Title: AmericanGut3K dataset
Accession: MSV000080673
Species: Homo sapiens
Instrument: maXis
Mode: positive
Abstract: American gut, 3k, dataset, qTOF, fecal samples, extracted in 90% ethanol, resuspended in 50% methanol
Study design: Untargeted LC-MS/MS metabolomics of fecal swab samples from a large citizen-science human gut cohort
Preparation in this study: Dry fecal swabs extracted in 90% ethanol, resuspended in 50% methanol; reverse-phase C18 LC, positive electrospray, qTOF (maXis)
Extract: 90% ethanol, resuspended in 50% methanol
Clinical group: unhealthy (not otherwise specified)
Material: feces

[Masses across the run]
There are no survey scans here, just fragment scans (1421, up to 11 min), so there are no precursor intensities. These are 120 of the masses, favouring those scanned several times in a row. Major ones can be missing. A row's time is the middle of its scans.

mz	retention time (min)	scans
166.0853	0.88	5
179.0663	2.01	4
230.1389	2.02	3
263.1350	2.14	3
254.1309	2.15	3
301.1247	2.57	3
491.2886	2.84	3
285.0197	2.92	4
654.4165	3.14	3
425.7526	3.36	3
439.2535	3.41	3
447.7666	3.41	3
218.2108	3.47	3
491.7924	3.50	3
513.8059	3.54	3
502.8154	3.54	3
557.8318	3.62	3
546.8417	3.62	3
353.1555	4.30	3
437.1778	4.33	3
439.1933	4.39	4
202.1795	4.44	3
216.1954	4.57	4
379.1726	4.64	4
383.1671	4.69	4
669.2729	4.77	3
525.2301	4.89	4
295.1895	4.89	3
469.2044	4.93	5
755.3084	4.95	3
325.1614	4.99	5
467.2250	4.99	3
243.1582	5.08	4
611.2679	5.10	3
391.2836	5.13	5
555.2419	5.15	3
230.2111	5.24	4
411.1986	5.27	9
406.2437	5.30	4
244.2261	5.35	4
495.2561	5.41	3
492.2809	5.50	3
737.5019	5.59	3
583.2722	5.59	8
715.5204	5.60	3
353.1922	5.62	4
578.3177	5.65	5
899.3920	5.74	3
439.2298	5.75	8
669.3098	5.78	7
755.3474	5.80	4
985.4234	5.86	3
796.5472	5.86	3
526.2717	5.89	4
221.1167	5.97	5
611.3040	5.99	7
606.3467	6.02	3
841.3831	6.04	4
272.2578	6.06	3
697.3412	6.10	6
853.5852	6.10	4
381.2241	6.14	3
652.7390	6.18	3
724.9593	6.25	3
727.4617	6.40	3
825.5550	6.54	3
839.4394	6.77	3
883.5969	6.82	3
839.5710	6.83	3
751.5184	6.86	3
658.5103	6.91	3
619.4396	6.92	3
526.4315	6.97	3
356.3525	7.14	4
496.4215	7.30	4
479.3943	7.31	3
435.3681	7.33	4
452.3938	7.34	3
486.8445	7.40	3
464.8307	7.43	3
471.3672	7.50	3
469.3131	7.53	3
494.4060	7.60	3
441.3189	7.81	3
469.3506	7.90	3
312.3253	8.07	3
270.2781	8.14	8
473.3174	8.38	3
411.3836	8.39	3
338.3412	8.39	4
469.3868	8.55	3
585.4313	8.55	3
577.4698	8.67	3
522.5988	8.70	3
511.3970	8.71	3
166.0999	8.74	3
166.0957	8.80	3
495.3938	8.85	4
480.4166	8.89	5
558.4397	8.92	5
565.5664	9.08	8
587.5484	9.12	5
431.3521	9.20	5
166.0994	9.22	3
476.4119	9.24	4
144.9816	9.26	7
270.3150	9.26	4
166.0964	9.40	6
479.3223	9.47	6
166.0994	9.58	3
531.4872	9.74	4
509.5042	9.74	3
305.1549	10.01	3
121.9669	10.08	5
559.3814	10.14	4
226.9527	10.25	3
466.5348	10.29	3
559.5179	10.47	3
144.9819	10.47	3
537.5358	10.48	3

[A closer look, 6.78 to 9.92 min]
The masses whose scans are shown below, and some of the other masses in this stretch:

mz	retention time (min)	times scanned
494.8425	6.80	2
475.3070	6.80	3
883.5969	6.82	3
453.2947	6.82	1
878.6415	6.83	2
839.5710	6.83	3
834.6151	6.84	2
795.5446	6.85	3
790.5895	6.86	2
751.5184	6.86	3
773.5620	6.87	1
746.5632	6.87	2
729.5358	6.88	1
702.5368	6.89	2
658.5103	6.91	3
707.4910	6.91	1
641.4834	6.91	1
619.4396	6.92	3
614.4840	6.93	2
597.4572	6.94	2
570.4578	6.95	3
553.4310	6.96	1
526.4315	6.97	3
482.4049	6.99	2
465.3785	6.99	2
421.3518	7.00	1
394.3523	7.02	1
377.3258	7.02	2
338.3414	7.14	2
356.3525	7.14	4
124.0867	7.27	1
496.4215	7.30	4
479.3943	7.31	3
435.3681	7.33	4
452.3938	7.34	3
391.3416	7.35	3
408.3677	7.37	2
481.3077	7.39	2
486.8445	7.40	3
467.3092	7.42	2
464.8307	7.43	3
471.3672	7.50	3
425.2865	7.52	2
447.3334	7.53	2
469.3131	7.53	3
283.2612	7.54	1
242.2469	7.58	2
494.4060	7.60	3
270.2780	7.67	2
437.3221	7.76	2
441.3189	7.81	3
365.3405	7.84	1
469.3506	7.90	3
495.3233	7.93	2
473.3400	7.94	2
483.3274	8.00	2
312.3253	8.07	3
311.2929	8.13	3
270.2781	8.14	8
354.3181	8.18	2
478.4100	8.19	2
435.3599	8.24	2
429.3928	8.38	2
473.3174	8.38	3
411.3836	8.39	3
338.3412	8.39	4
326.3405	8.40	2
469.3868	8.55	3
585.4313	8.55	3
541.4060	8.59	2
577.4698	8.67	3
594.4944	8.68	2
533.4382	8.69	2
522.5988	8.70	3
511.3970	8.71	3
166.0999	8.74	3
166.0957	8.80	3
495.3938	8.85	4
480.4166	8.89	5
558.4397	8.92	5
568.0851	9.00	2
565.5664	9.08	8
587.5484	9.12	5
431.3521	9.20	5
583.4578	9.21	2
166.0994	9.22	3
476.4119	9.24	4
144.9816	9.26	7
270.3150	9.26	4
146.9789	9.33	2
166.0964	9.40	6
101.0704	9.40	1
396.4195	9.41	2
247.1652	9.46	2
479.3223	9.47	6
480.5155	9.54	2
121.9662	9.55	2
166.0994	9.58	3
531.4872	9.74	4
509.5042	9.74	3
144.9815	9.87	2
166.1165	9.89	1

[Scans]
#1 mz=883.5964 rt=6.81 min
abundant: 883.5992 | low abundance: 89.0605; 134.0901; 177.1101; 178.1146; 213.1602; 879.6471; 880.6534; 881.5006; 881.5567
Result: Best ion formula, uncertain: C43H88NaO16+. This ion alone may not settle the call.

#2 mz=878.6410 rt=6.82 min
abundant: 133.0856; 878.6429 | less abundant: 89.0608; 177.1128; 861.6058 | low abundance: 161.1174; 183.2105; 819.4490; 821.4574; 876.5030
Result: Best ion formula, uncertain: C43H92NO16+. Estimated probability 0.59.
Possible structures for C43H88O16 [M+NH4]+ (probability):
CCCCCCCCCCCCCOCCOCCOCCOCCOCCOCCOCCOCCOCCOCCOCCOCCOCCOCCOCCO (31%)
other (69%)
Annotated peaks:
m/z 878.6429 C43H92NO16+ (precursor)
m/z 183.2105 C13H27+
m/z 161.1174 C8H17O3+
m/z 133.0856 C6H13O3+

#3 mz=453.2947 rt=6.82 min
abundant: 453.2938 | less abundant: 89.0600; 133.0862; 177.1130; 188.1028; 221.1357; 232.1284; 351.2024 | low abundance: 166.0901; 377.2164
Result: Fragments with one fitting formula: 133.0862 C6H13O3+, 89.0600 C4H9O2+. Possible markers: 133.0862 (polyethylene glycol unit), 89.0600 (polyethylene glycol unit).

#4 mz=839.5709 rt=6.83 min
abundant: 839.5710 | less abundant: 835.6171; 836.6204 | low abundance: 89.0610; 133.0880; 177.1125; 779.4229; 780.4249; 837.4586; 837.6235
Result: Best ion formula, uncertain: C41H84NaO15+. This ion alone may not settle the call.

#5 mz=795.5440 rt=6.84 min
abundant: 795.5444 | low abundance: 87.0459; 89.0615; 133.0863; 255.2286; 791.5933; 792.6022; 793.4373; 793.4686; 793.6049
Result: Best ion formula, uncertain: C39H80NaO14+. This ion alone may not settle the call.

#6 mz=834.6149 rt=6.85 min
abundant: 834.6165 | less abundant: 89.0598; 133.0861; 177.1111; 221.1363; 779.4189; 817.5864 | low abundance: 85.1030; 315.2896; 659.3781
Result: Likely formula C41H84O15 ([M+NH4]+, ion C41H88NO15+). A better scan would help confirm this. Estimated probability 0.70.
Possible structures for C41H84O15 [M+NH4]+ (probability):
CCCCCCCCCCCCCOCCOCCOCCOCCOCCOCCOCCOCCOCCOCCOCCOCCOCCOCCO (27%)
other (73%)
Annotated peaks:
m/z 834.6165 C41H88NO15+ (precursor)
m/z 817.5864 C41H85O15+ (loss of NH3)
m/z 315.2896 C19H39O3+
m/z 133.0861 C6H13O3+
m/z 89.0598 C4H9O2+

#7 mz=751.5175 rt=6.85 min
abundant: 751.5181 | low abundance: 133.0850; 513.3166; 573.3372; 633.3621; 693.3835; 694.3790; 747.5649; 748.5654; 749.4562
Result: Composition C37H76NaO13+; not identified further. This ion alone may not settle the call.

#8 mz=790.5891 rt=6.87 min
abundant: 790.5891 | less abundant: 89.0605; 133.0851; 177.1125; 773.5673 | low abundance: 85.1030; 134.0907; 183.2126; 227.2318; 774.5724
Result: Likely formula C39H80O14 ([M+NH4]+, ion C39H84NO14+). Estimated probability 0.88. Likely class: Organooxygen compounds.
Possible structures for C39H80O14 [M+NH4]+ (probability):
CCCCCCCCCCCCCOCCOCCOCCOCCOCCOCCOCCOCCOCCOCCOCCOCCOCCO (37%)
CC(C)CCCCCCCCCCOCCOCCOCCOCCOCCOCCOCCOCCOCCOCCOCCOCCOCCO (6%)
other (57%)
Annotated peaks:
m/z 790.5891 C39H84NO14+ (precursor)
m/z 133.0851 C6H13O3+
m/z 89.0605 C4H9O2+

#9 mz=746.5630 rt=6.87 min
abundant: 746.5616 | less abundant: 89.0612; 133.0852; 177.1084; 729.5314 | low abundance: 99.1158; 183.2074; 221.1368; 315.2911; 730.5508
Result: Likely formula C37H76O13 ([M+NH4]+, ion C37H80NO13+). Estimated probability 0.75.
Possible structures for C37H76O13 [M+NH4]+ (probability):
CCCCCCCCCCCCCOCCOCCOCCOCCOCCOCCOCCOCCOCCOCCOCCOCCO (29%)
CC(C)CCCCCCCCCCOCCOCCOCCOCCOCCOCCOCCOCCOCCOCCOCCOCCO (4%)
other (67%)
Annotated peaks:
m/z 746.5616 C37H80NO13+ (precursor)
m/z 729.5314 C37H77O13+ (loss of NH3)
m/z 315.2911 C22H37N+•
m/z 221.1368 C10H21O5+
m/z 133.0852 C6H13O3+
m/z 99.1158 C7H15+

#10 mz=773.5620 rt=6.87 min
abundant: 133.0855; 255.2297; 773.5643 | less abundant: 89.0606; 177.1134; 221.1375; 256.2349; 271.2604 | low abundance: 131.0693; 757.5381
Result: Comes out with scan 8, and the two masses fit one molecule, C39H80O14, as [M+NH4]+ there and [M+H]+ here. So this ion is probably C39H81O14+.
Annotated peaks:
m/z 773.5643 C39H81O14+ (precursor)
m/z 255.2297 C16H31O2+
m/z 221.1375 C10H21O5+
m/z 133.0855 C6H13O3+
m/z 131.0693 C6H11O3+

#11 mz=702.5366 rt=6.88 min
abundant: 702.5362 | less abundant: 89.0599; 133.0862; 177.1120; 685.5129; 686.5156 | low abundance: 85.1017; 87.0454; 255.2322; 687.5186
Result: [M+NH4]+ of C35H72O12; a weak lead is CCCCCCCCCCCCCOCCOCCOCCOCCOCCOCCOCCOCCOCCOCCOCCO or something close to it. Estimated probability 0.51.
Possible structures for C35H72O12 [M+NH4]+ (probability):
CCCCCCCCCCCCCOCCOCCOCCOCCOCCOCCOCCOCCOCCOCCOCCO (41%)
CC(C)CCCCCCCCCCOCCOCCOCCOCCOCCOCCOCCOCCOCCOCCOCCO (7%)
other (52%)
Annotated peaks:
m/z 702.5362 C35H76NO12+ (precursor)
m/z 255.2322 C16H31O2+
m/z 133.0862 C6H13O3+
m/z 89.0599 C4H9O2+
m/z 85.1017 C6H13+

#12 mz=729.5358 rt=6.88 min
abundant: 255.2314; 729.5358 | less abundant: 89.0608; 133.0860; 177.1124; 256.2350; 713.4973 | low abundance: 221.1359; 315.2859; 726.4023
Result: Elutes with scan 9, and the two masses fit one molecule, C37H76O13, as [M+NH4]+ there and [M+H]+ here. So this ion is probably C37H77O13+.
Possible structures for C37H76O13 [M+H]+ (probability):
CCCCCCCCCCCCCOCCOCCOCCOCCOCCOCCOCCOCCOCCOCCOCCOCCO (11%)
other (89%)
Annotated peaks:
m/z 729.5358 C37H77O13+ (precursor)
m/z 255.2314 C16H31O2+
m/z 133.0860 C6H13O3+

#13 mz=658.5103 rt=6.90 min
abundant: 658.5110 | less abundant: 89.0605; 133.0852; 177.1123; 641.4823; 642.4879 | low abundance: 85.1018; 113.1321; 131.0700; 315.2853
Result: [M+NH4]+ of C33H68O11; a weak lead is C13-Alcohol-10-ethoxylate, CCCCCCCCCCCCCOCCOCCOCCOCCOCCOCCOCCOCCOCCOCCO or something close to it. Estimated probability 0.52.
Possible structures for C33H68O11 [M+NH4]+ (probability):
C13-Alcohol-10-ethoxylate, CCCCCCCCCCCCCOCCOCCOCCOCCOCCOCCOCCOCCOCCOCCO (40%)
CC(C)CCCCCCCCCCOCCOCCOCCOCCOCCOCCOCCOCCOCCOCCO (7%)
other (53%)
Annotated peaks:
m/z 658.5110 C33H72NO11+ (precursor)
m/z 641.4823 C33H69O11+ (loss of NH3)
m/z 133.0852 C6H13O3+
m/z 131.0700 C6H11O3+
m/z 113.1321 C8H17+
m/z 89.0605 C4H9O2+
m/z 85.1018 C6H13+

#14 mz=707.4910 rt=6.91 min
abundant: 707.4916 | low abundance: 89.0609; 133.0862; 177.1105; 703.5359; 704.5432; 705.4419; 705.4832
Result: Appears at about the same time as scan 11, and the two masses fit one molecule, C35H72O12, as [M+NH4]+ there and [M+Na]+ here. That would make the ion C35H72NaO12+.

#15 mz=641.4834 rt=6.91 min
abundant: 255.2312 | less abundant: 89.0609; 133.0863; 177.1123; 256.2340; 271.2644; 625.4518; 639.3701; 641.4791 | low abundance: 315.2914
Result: Elutes with scan 13, and the two masses fit one molecule, C33H68O11, as [M+NH4]+ there and [M+H]+ here. The ion is then C33H69O11+.
Possible structures for C33H68O11 [M+H]+ (probability):
C13-Alcohol-10-ethoxylate, CCCCCCCCCCCCCOCCOCCOCCOCCOCCOCCOCCOCCOCCOCCO (46%)
other (54%)
Annotated peaks:
m/z 641.4791 C33H69O11+ (precursor)
m/z 625.4518 C32H65O11+ (loss of CH4)
m/z 255.2312 C16H31O2+
m/z 133.0863 C6H13O3+

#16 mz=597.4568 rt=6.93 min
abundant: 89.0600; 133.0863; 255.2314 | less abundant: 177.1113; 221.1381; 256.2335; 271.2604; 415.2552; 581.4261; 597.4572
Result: Best ion formula, uncertain: C31H65O10+. A better scan would help confirm this. Estimated probability 0.87.
Possible structures for C31H64O10 [M+H]+ (probability):
CCCCCCCCCCCCCOCCOCCOCCOCCOCCOCCOCCOCCOCCO (11%)
COCCCCCCC(OC)C(CCCCCCCCOCCOCCOCCOCCOCCOCCO)OC (8%)
CCCCCCCC(CCCCC)OCCOCCOCCOCCOCCOCCOCCOCCOCCO (3%)
other (78%)
Annotated peaks:
m/z 597.4572 C31H65O10+ (precursor)
m/z 581.4261 C30H61O10+ (loss of CH4)
m/z 415.2552 C18H39O10+
m/z 255.2314 C16H31O2+
m/z 221.1381 C10H21O5+
m/z 133.0863 C6H13O3+
m/z 89.0600 C4H9O2+

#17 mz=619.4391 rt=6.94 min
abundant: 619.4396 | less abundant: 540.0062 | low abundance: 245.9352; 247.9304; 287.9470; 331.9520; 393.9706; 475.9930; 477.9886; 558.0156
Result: Best ion formula, uncertain: C31H64NaO10+. This ion alone may not settle the call.

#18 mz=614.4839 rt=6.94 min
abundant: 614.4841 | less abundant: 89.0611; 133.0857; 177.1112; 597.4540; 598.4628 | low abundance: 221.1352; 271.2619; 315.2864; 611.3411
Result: Best ion formula, uncertain: C31H68NO10+. A better scan would help confirm this. Estimated probability 0.73.
Possible structures for C31H64O10 [M+NH4]+ (probability):
CCCCCCCCCCCCCOCCOCCOCCOCCOCCOCCOCCOCCOCCO (13%)
CC(C)CCCCCCCCCCOCCOCCOCCOCCOCCOCCOCCOCCOCCO (5%)
other (82%)
Annotated peaks:
m/z 614.4841 C31H68NO10+ (precursor)
m/z 597.4540 C31H65O10+ (loss of NH3)
m/z 271.2619 C17H35O2+
m/z 133.0857 C6H13O3+

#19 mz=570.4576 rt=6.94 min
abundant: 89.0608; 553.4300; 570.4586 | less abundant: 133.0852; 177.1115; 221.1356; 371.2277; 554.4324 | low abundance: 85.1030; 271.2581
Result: Best ion formula, uncertain: C29H64NO9+. This ion alone may not settle the call. Estimated probability 0.55.
Annotated peaks:
m/z 570.4586 C29H64NO9+ (precursor)
m/z 553.4300 C29H61O9+ (loss of NH3)
m/z 371.2277 C16H35O9+
m/z 133.0852 C6H13O3+

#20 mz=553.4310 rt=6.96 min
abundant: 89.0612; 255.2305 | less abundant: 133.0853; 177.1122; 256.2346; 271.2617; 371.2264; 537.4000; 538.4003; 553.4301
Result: Likely formula C29H60O9 ([M+H]+, ion C29H61O9+). Estimated probability 0.75.
Possible structures for C29H60O9 [M+H]+ (probability):
CCCCCCCCCCCCCOCCOCCOCCOCCOCCOCCOCCOCCO (42%)
other (58%)
Annotated peaks:
m/z 553.4301 C29H61O9+ (precursor)
m/z 537.4000 C28H57O9+ (loss of CH4)
m/z 371.2264 C16H35O9+
m/z 271.2617 C17H35O2+
m/z 255.2305 C16H31O2+
m/z 133.0853 C6H13O3+

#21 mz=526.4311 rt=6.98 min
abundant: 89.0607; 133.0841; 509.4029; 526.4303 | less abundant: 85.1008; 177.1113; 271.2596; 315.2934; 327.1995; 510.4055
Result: Best ion formula, uncertain: C27H60NO8+. This ion alone may not settle the call. Estimated probability 0.87.
Annotated peaks:
m/z 526.4303 C27H60NO8+ (precursor)
m/z 509.4029 C27H57O8+ (loss of NH3)
m/z 327.1995 C14H31O8+
m/z 85.1008 C6H13+

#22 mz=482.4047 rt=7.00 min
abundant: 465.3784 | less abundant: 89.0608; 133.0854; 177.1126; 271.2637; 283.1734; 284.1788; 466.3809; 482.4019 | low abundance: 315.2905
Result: Likely formula C25H52O7 ([M+NH4]+, ion C25H56NO7+). Estimated probability 0.88. Likely class: Organooxygen compounds.
Possible structures for C25H52O7 [M+NH4]+ (probability):
CCCCCCCCCCCCCOCCOCCOCCOCCOCCOCCO (33%)
CC(C)CCCCCCCCCCOCCOCCOCCOCCOCCOCCO (15%)
other (52%)
Annotated peaks:
m/z 482.4019 C25H56NO7+ (precursor)
m/z 465.3784 C25H53O7+ (loss of NH3)
m/z 283.1734 C12H27O7+

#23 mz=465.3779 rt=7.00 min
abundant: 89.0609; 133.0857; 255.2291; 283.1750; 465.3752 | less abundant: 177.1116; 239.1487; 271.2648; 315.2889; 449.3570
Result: Elutes with scan 22, and together they fit one molecule, C25H52O7, as [M+NH4]+ there and [M+H]+ here. So this ion is probably C25H53O7+.

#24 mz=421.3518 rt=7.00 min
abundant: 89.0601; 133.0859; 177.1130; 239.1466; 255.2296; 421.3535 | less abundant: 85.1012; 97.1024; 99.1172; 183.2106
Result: Likely formula C23H48O6 ([M+H]+, ion C23H49O6+). A better scan would help confirm this. Estimated probability 0.91.
Possible structures for C23H48O6 [M+H]+ (probability):
2-[2-[2-[2-(2-tridecoxyethoxy)ethoxy]ethoxy]ethoxy]ethanol, CCCCCCCCCCCCCOCCOCCOCCOCCOCCO (44%)
other (56%)
Annotated peaks:
m/z 421.3535 C23H49O6+ (precursor)
m/z 183.2106 C13H27+
m/z 99.1172 C7H15+
m/z 85.1012 C6H13+

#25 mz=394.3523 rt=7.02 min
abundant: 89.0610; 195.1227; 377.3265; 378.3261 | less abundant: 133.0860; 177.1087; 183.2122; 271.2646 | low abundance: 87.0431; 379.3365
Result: Best ion formula, uncertain: C21H48NO5+. A better scan would help confirm this. Estimated probability 0.75.
Annotated peaks:
m/z 377.3265 C21H45O5+ (loss of NH3)
m/z 195.1227 C8H19O5+
m/z 87.0431 C4H7O2+

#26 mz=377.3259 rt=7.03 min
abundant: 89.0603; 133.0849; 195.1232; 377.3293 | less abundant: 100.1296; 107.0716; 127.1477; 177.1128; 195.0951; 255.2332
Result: Ranked ion formulas (unconfirmed): C21H45O5+ 0.68. If right, neutral C21H44O5, [M+H]+. Under C21H45O5+: fragments: 195.1232 C8H19O5+, 127.1477 C9H19+.

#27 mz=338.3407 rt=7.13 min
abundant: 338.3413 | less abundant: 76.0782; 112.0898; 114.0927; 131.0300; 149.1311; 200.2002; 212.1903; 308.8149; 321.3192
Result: Composition C22H44NO+; not identified further. A better scan would help confirm this.

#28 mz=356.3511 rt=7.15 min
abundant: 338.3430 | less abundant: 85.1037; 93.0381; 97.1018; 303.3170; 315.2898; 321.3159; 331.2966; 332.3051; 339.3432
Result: Likely formula C22H45NO2 ([M+H]+, ion C22H46NO2+). Estimated probability 0.76.
Annotated peaks:
m/z 338.3430 C22H44NO+ (loss of H2O)
m/z 321.3159 C22H41O+ (loss of H2O + NH3)
m/z 97.1018 C7H13+

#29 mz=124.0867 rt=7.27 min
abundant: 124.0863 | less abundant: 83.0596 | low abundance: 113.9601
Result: Composition C6H10N3+; not identified further. A better scan would help confirm this. Estimated probability 0.91.
Annotated peaks:
m/z 124.0863 C6H10N3+ (precursor)
m/z 83.0596 C4H7N2+ (loss of C2H3N)

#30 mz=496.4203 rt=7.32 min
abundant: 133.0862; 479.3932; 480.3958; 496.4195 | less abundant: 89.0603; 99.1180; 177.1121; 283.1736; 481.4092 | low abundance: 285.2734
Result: [M+NH4]+ of C26H54O7; a weak lead is 3,6,9,12,15,18-Hexaoxadotriacontan-1-ol, CCCCCCCCCCCCCCOCCOCCOCCOCCOCCOCCO or something close to it. Estimated probability 0.65.
Annotated peaks:
m/z 496.4195 C26H58NO7+ (precursor)
m/z 479.3932 C26H55O7+ (loss of NH3)
m/z 283.1736 C12H27O7+

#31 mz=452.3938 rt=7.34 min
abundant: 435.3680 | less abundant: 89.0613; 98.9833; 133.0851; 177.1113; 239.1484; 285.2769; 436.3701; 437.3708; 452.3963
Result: [M+NH4]+ of C24H50O6; a weak lead is CCCCCCCCCCCCCCOCCOCCOCCOCCOCCO or something close to it. Estimated probability 0.64. Likely class: Organooxygen compounds.
Annotated peaks:
m/z 452.3963 C24H54NO6+ (precursor)
m/z 435.3680 C24H51O6+ (loss of NH3)
m/z 239.1484 C10H23O6+

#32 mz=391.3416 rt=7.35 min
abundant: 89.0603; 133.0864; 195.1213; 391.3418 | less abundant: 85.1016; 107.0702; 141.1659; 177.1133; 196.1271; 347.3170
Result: [M+H]+ of C22H46O5; a weak lead is 2-[2-[2-(2-tetradecoxyethoxy)ethoxy]ethoxy]ethanol, CCCCCCCCCCCCCCOCCOCCOCCOCCO or something close to it. Estimated probability 0.70.
Annotated peaks:
m/z 391.3418 C22H47O5+ (precursor)
m/z 347.3170 C20H43O4+ (loss of C2H4O)
m/z 195.1213 C8H19O5+
m/z 107.0702 C4H11O3+
m/z 85.1016 C6H13+

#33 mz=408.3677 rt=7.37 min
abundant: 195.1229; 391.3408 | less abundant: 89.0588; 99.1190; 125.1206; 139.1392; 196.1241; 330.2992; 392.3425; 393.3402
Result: Comes out with scan 32, and together they fit one molecule, C22H46O5, as [M+H]+ there and [M+NH4]+ here. So this ion is probably C22H50NO5+.
Possible structures for C22H46O5 [M+NH4]+ (probability):
2-[2-[2-(2-tetradecoxyethoxy)ethoxy]ethoxy]ethanol, CCCCCCCCCCCCCCOCCOCCOCCOCCO (24%)
other (76%)
Annotated peaks:
m/z 391.3408 C22H47O5+ (loss of NH3)
m/z 330.2992 C19H40NO3+
m/z 195.1229 C8H19O5+

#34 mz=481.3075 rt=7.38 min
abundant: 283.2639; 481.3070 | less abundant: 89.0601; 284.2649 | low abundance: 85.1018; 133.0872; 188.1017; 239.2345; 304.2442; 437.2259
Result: Best ion formula, uncertain: C29H46KO3+. This ion alone may not settle the call. Estimated probability 0.50.
Annotated peaks:
m/z 481.3070 C29H46KO3+ (precursor)
m/z 283.2639 C18H35O2+
m/z 85.1018 C6H13+

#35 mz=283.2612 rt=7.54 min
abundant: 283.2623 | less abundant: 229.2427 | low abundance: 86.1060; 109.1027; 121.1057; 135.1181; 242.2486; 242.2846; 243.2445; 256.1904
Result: Best ion formula, uncertain: C18H35O2+. A better scan would help confirm this.

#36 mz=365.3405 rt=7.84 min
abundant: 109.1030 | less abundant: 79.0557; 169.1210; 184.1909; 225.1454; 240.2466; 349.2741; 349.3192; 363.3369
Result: Best ion formula, uncertain: C24H45O2+. A better scan would help confirm this. Much of the strong signal is not assigned to this ion.

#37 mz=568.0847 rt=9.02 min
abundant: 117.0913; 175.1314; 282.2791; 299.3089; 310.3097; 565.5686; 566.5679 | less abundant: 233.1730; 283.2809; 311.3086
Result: Fragments with one fitting formula: 117.0913 C6H13O2+.

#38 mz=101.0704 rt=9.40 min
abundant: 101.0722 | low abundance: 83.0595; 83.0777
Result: Likely formula C4H8N2O ([M+H]+, ion C4H9N2O+). Estimated probability 0.78.
Annotated peaks:
m/z 83.0595 C4H7N2+ (loss of H2O)

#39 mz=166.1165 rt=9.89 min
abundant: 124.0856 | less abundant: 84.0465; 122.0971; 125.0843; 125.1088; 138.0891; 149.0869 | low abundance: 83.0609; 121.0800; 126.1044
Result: Best ion formula, uncertain: C8H13N4+. What was isolated is the M+1 isotope of that ion. Estimated probability 0.74.

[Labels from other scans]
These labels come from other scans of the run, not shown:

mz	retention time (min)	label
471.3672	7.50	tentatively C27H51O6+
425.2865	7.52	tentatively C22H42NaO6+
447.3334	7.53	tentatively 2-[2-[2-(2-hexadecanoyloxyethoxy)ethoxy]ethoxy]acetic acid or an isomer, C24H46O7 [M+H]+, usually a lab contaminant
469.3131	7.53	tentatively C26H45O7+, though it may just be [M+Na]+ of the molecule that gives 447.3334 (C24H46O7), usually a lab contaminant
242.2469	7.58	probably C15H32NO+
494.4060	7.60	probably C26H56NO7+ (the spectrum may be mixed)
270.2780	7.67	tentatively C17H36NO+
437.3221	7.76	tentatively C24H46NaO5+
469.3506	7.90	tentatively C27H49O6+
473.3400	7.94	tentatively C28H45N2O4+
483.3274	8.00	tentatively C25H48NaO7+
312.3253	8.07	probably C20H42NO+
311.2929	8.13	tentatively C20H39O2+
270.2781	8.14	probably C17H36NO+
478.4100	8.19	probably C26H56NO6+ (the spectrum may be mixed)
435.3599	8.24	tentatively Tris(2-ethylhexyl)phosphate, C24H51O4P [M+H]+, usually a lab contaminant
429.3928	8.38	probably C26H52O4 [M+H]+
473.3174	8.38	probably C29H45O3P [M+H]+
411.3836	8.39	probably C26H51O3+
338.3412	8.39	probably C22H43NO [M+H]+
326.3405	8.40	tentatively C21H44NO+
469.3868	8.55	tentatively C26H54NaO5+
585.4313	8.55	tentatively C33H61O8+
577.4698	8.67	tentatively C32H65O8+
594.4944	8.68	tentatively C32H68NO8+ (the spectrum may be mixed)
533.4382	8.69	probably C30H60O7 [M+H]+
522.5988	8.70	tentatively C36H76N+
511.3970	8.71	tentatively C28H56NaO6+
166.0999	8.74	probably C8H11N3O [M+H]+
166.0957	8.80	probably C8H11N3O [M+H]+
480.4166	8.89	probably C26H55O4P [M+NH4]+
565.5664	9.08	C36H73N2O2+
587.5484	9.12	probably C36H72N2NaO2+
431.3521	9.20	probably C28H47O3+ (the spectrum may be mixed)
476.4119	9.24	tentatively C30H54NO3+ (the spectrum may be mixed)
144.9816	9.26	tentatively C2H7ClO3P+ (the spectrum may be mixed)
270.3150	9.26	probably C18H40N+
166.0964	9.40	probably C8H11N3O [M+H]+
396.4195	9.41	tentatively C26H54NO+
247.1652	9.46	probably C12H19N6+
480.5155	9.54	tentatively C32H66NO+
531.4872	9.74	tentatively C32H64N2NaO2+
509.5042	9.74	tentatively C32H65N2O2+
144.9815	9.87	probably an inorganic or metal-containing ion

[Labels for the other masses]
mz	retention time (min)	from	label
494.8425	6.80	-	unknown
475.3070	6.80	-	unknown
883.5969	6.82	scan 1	tentatively C43H88NaO16+
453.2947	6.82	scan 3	unknown
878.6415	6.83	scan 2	tentatively C43H92NO16+, in a PEG-type series, so probably a contaminant
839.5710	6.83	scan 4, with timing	probably [M+Na]+ of the molecule that gives 834.6151 (C41H84O15), in a PEG-type series, so probably a contaminant
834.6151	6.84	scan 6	probably C41H84O15 [M+NH4]+, in a PEG-type series, so probably a contaminant
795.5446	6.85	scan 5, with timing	probably [M+Na]+ of the molecule that gives 790.5895 (C39H80O14), in a PEG-type series, so probably a contaminant
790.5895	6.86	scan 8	probably C39H80O14 [M+NH4]+, in a PEG-type series, so probably a contaminant
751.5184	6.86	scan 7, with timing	probably [M+Na]+ of the molecule that gives 746.5632 (C37H76O13), in a PEG-type series, so probably a contaminant
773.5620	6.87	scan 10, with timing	probably [M+H]+ of the molecule that gives 790.5895 (C39H80O14), in a PEG-type series, so probably a contaminant
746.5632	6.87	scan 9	probably C37H76O13 [M+NH4]+, in a PEG-type series, so probably a contaminant
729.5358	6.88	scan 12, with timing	probably [M+H]+ of the molecule that gives 746.5632 (C37H76O13), in a PEG-type series, so probably a contaminant
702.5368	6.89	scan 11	tentatively CCCCCCCCCCCCCOCCOCCOCCOCCOCCOCCOCCOCCOCCOCCOCCO or an isomer, C35H72O12 [M+NH4]+, usually a lab contaminant
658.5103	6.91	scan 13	tentatively C13-Alcohol-10-ethoxylate or an isomer, C33H68O11 [M+NH4]+, usually a lab contaminant
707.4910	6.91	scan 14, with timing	probably [M+Na]+ of the molecule that gives 702.5368 (C35H72O12), usually a lab contaminant
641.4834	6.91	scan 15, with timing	probably [M+H]+ of the molecule that gives 658.5103 (tentatively C13-Alcohol-10-ethoxylate or an isomer), usually a lab contaminant
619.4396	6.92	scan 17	tentatively C31H64NaO10+
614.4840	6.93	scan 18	tentatively C31H68NO10+, in a PEG-type series, so probably a contaminant
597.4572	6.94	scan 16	tentatively C31H65O10+
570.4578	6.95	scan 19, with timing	probably [M+NH4]+ of the molecule that gives 553.4310 (C29H60O9)
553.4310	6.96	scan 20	probably C29H60O9 [M+H]+
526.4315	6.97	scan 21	tentatively C27H60NO8+, in a PEG-type series, so probably a contaminant
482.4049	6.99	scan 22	probably C25H52O7 [M+NH4]+, in a PEG-type series, so probably a contaminant
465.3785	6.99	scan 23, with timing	probably [M+H]+ of the molecule that gives 482.4049 (C25H52O7), in a PEG-type series, so probably a contaminant
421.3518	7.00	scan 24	probably C23H48O6 [M+H]+
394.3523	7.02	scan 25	tentatively C21H48NO5+
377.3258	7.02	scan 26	unknown
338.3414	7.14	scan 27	probably C22H44NO+
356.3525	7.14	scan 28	probably C22H45NO2 [M+H]+
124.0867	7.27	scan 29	probably C6H10N3+
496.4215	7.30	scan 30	tentatively 3,6,9,12,15,18-Hexaoxadotriacontan-1-ol or an isomer, C26H54O7 [M+NH4]+, usually a lab contaminant
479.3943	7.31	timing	probably [M+H]+ of the molecule that gives 496.4215 (tentatively 3,6,9,12,15,18-Hexaoxadotriacontan-1-ol or an isomer), usually a lab contaminant
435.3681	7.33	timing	probably [M+H]+ of the molecule that gives 452.3938 (tentatively CCCCCCCCCCCCCCOCCOCCOCCOCCOCCO or an isomer), usually a lab contaminant
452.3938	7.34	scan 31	tentatively CCCCCCCCCCCCCCOCCOCCOCCOCCOCCO or an isomer, C24H50O6 [M+NH4]+, usually a lab contaminant
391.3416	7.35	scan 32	tentatively 2-[2-[2-(2-tetradecoxyethoxy)ethoxy]ethoxy]ethanol or an isomer, C22H46O5 [M+H]+, usually a lab contaminant
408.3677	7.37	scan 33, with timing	probably [M+NH4]+ of the molecule that gives 391.3416 (C22H46O5), usually a lab contaminant
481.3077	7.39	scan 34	tentatively C29H46KO3+
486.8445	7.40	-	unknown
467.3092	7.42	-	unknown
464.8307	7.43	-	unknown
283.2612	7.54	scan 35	tentatively C18H35O2+
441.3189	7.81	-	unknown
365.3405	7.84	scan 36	tentatively C24H45O2+ (the spectrum may be mixed)
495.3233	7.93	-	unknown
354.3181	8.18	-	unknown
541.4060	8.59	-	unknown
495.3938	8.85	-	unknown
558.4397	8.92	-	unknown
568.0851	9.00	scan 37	unknown
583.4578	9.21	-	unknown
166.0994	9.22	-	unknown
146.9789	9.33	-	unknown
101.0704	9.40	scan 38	probably C4H8N2O [M+H]+
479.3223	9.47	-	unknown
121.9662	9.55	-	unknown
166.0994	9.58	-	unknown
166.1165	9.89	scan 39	perhaps an isotope peak of C8H13N4+

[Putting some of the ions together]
- At 6.84 min, 2 masses probably come from one molecule, C41H84O15, in a PEG-type series, so probably a contaminant: 834.6151 [M+NH4]+ and 839.5710 [M+Na]+.
- At 6.86 min, 3 masses probably come from one molecule, C39H80O14, in a PEG-type series, so probably a contaminant: 790.5895 [M+NH4]+, 773.5620 [M+H]+ and 795.5446 [M+Na]+.
- At 6.87 min, 3 masses probably come from one molecule, C37H76O13, in a PEG-type series, so probably a contaminant: 746.5632 [M+NH4]+, 729.5358 [M+H]+ and 751.5184 [M+Na]+.
- At 6.89 min, 2 masses probably come from one molecule, tentatively CCCCCCCCCCCCCOCCOCCOCCOCCOCCOCCOCCOCCOCCOCCOCCO or an isomer (C35H72O12), usually a lab contaminant: 702.5368 [M+NH4]+ and 707.4910 [M+Na]+.
- At 6.91 min, 2 masses probably come from one molecule, tentatively C13-Alcohol-10-ethoxylate or an isomer (C33H68O11), usually a lab contaminant: 658.5103 [M+NH4]+ and 641.4834 [M+H]+.
- At 6.96 min, 2 masses probably come from one molecule, C29H60O9: 553.4310 [M+H]+ and 570.4578 [M+NH4]+.
- At 6.99 min, 2 masses probably come from one molecule, C25H52O7, in a PEG-type series, so probably a contaminant: 482.4049 [M+NH4]+ and 465.3785 [M+H]+.
- At 7.30 min, 2 masses probably come from one molecule, tentatively 3,6,9,12,15,18-Hexaoxadotriacontan-1-ol or an isomer (C26H54O7), usually a lab contaminant: 496.4215 [M+NH4]+ and 479.3943 [M+H]+.
- At 7.34 min, 2 masses probably come from one molecule, tentatively CCCCCCCCCCCCCCOCCOCCOCCOCCOCCO or an isomer (C24H50O6), usually a lab contaminant: 452.3938 [M+NH4]+ and 435.3681 [M+H]+.
- At 7.35 min, 2 masses probably come from one molecule, tentatively 2-[2-[2-(2-tetradecoxyethoxy)ethoxy]ethoxy]ethanol or an isomer (C22H46O5), usually a lab contaminant: 391.3416 [M+H]+ and 408.3677 [M+NH4]+.